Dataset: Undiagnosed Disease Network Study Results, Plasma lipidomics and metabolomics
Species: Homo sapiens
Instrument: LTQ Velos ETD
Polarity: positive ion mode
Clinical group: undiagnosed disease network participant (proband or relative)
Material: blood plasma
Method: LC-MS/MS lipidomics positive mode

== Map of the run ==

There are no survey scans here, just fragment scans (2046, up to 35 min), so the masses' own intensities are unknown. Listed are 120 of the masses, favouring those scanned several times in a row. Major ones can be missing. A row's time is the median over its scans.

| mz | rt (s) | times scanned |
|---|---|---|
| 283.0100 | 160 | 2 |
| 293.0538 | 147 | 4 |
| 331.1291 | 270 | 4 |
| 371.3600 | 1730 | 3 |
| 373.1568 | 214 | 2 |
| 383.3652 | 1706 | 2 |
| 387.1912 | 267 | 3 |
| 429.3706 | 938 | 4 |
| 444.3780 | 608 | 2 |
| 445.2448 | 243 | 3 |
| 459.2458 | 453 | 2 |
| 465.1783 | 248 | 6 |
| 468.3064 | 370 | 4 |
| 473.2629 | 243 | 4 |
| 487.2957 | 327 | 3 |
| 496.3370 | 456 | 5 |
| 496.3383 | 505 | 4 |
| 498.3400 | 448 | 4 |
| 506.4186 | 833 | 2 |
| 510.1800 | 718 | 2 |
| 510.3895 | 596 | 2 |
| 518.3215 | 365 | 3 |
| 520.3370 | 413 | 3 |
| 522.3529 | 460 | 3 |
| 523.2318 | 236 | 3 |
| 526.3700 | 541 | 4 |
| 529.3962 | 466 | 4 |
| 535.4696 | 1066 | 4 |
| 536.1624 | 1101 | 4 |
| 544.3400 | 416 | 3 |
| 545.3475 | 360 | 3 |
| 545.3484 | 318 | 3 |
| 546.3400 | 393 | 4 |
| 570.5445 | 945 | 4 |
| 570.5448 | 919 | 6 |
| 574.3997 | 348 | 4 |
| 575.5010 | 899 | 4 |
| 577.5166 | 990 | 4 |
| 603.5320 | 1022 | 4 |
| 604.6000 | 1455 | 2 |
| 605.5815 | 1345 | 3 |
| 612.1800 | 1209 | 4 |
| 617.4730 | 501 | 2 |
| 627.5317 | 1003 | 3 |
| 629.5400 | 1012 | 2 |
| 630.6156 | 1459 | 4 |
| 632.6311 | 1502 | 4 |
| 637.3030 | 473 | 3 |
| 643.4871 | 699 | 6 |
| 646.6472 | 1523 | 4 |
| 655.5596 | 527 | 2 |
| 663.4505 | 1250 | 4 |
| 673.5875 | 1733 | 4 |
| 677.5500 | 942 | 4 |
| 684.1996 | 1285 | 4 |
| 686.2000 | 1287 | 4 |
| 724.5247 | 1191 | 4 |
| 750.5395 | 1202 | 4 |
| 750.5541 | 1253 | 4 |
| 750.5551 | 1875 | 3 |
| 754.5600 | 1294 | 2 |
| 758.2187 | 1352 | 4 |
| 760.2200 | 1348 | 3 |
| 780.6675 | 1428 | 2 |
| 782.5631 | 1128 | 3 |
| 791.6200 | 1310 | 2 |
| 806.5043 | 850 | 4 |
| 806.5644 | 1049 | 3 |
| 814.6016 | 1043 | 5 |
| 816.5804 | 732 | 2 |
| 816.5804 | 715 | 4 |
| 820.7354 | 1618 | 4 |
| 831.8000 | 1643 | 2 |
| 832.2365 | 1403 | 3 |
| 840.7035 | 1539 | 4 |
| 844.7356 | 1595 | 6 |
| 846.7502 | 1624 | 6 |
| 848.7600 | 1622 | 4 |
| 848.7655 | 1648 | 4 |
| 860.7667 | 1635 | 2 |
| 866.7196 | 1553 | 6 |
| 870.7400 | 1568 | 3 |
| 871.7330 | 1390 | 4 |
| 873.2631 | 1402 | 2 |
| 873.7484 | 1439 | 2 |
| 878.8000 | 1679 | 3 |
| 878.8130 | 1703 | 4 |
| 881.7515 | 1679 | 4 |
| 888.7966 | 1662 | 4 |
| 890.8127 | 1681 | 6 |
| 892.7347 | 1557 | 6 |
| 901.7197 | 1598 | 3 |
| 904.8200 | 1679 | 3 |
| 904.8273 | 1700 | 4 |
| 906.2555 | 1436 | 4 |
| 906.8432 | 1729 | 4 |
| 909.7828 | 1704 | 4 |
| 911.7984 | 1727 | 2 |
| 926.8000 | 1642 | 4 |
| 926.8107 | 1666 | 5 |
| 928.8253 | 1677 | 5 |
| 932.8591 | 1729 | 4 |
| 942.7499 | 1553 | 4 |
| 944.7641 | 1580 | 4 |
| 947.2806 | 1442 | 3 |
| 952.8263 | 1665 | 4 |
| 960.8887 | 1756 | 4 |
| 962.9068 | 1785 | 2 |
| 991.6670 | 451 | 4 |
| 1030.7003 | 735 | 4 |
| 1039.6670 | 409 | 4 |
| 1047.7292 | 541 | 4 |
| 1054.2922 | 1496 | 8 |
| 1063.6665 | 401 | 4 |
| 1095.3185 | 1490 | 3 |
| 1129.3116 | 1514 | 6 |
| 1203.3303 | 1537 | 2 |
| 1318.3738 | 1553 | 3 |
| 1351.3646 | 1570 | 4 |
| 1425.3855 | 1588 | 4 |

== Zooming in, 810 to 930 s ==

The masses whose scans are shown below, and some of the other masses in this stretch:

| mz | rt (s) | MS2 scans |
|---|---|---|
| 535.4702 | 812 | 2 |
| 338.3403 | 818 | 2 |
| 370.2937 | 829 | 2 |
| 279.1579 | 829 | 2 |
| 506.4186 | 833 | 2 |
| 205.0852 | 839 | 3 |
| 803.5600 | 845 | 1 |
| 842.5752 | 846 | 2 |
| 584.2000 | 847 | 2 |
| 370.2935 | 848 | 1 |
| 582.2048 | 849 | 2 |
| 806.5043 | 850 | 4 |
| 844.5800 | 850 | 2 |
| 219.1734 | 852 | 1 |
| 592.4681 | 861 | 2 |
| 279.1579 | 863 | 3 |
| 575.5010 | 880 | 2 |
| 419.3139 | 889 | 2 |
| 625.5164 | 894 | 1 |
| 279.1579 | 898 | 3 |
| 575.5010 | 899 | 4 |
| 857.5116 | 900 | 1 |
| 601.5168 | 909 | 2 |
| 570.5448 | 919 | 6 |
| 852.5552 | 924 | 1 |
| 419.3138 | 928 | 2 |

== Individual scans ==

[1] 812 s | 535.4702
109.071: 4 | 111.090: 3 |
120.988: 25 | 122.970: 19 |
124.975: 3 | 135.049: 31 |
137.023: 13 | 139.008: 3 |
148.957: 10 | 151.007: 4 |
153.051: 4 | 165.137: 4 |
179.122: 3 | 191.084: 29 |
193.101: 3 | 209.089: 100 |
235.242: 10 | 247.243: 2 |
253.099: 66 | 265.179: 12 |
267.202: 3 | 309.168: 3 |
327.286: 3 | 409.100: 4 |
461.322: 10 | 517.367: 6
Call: Ion formula C34H63O4+; adduct and structure open. A better scan would help confirm this.

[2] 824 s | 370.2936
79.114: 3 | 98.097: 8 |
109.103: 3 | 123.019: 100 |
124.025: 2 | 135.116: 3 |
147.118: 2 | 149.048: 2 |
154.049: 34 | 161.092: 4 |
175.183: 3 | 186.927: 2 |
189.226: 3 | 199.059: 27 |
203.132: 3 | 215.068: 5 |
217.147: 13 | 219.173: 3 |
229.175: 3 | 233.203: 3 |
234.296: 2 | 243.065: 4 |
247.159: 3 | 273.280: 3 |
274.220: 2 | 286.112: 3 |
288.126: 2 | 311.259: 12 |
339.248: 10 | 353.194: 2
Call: Ion formula probably C21H40NO4+.

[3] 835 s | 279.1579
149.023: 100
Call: C16H23O4+; most likely C16H22O4 as [M+H]+. No structure assigned. (p = 0.82). Likely class: Benzene and substituted derivatives. A better scan would help confirm this.
Chance of each structure for C16H22O4 [M+H]+:
- Dibutyl phthalate, CCCCOC(=O)c1ccccc1C(=O)OCCCC, p=0.29
- Octyl hydrogen phthalate, CCCCCCCCOC(=O)c1ccccc1C(=O)O, p=0.07
- Diisobutyl phthalate, CC(C)COC(=O)c1ccccc1C(=O)OCC(C)C, p=0.07
- other, p=0.57
Assigned peaks:
- m/z 149.023 C8H5O3+

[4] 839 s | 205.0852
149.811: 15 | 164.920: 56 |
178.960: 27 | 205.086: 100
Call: Likely inorganic or metal-containing ion. A better scan would help confirm this. (p = 0.78)

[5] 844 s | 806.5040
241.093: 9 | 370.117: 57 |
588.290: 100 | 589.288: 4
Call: Ion formula probably C48H69N3NaO6+. A better scan would help confirm this.

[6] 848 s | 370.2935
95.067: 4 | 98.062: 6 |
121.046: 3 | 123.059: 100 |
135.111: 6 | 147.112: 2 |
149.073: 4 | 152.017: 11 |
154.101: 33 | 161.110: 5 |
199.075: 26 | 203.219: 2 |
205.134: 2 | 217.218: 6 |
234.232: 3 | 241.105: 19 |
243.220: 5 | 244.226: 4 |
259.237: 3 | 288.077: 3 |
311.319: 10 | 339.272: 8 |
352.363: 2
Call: Ion formula probably C21H40NO4+. A better scan would help confirm this. Much of the strong signal is not assigned to this ion.

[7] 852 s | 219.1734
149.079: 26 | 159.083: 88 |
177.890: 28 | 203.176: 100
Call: Ion formula C15H23O+; adduct and structure open. A better scan would help confirm this. Much of the strong signal is not assigned to this ion.

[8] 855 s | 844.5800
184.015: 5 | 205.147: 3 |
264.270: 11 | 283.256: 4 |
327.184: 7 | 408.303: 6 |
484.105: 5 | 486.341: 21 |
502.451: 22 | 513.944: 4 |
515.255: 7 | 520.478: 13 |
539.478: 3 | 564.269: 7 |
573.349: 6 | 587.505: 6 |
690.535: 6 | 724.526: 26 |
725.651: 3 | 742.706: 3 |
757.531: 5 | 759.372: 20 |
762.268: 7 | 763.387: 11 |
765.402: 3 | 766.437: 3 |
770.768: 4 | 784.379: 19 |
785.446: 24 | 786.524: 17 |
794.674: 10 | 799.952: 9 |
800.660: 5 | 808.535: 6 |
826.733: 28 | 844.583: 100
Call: Ion formula probably C49H83NO8P+. A better scan would help confirm this.

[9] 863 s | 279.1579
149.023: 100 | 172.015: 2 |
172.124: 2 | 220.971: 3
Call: C16H23O4+; most likely C16H22O4 as [M+H]+. No structure assigned. (p = 0.95). Likely class: Benzene and substituted derivatives.
Assigned peaks:
- m/z 149.023 C8H5O3+

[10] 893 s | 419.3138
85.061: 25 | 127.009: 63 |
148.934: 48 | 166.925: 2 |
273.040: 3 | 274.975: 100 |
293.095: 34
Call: Ion formula probably C26H43O4+. A better scan would help confirm this. Much of the strong signal is not assigned to this ion.

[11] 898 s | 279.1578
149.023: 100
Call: [M+H]+ of C16H22O4; a weak lead is Dibutyl phthalate, CCCCOC(=O)c1ccccc1C(=O)OCCCC or something close to it. (p = 0.61). Likely class: Benzene and substituted derivatives.
Assigned peaks:
- m/z 149.023 C8H5O3+

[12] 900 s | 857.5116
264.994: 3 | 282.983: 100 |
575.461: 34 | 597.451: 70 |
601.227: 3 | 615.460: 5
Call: A weak lead: PI 34:2, C43H79O13P, [M+Na]+. A better scan would help confirm this. (p = 0.67).
Assigned peaks:
- m/z 575.461 C34H64NaO5+

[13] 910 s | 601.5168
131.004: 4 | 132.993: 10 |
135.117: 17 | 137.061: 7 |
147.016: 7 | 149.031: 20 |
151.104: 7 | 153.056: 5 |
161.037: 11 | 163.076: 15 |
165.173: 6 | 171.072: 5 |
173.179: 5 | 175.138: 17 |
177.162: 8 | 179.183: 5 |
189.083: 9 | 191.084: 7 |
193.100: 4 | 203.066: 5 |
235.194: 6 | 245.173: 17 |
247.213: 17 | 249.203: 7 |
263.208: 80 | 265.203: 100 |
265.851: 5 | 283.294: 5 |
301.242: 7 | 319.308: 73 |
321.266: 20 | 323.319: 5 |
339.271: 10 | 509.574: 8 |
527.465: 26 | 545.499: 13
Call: Ion formula probably C39H69O4+. A better scan would help confirm this. Much of the strong signal is not assigned to this ion.

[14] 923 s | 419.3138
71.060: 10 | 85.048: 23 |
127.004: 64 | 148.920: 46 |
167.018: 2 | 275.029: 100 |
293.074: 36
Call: Ion formula probably C26H43O4+. A better scan would help confirm this. Much of the strong signal is not assigned to this ion.

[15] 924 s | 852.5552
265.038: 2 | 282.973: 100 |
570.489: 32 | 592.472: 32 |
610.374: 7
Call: Ion formula probably C43H83NO13P+. Another ion of the same compound would help confirm this. (p = 0.67).
Assigned peaks:
- m/z 282.973 C6H6NO10P+•

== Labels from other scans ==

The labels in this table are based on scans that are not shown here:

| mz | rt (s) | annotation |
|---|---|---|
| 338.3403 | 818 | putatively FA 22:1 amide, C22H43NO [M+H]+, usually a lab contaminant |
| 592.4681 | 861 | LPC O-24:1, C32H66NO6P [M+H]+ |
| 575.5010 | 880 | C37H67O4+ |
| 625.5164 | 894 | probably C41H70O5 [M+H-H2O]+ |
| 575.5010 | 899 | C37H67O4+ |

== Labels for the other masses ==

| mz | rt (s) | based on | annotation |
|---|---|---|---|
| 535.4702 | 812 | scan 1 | probably C34H63O4+ |
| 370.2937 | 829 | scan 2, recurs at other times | tentatively C21H40NO4+ (perhaps background, or a peak's tail) |
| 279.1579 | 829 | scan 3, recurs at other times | probably C16H22O4 [M+H]+ (perhaps background, or a peak's tail) |
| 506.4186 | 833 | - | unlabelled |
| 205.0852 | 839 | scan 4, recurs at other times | probably an inorganic or metal-containing ion (perhaps background, or a peak's tail) |
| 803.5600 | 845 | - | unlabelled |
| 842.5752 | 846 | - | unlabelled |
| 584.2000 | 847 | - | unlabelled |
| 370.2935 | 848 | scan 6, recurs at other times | tentatively C21H40NO4+ (the spectrum may be mixed) (perhaps background, or a peak's tail) |
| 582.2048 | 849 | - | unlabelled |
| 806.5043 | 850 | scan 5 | tentatively C48H69N3NaO6+ |
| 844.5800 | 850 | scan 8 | tentatively C49H83NO8P+ |
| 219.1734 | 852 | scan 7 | probably C15H23O+ (the spectrum may be mixed) |
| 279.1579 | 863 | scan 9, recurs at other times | probably C16H22O4 [M+H]+ (perhaps background, or a peak's tail) |
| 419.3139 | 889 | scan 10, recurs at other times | tentatively C26H43O4+ (the spectrum may be mixed) (perhaps background, or a peak's tail) |
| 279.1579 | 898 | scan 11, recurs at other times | tentatively Dibutyl phthalate or an isomer, C16H22O4 [M+H]+, usually a lab contaminant (perhaps background, or a peak's tail) |
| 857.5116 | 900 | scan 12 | tentatively PI 34:2, C43H79O13P [M+Na]+ |
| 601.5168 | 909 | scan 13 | tentatively C39H69O4+ (the spectrum may be mixed) |
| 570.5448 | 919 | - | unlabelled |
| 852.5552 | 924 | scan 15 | tentatively C43H83NO13P+ |
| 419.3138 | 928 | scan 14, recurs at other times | tentatively C26H43O4+ (the spectrum may be mixed) (perhaps background, or a peak's tail) |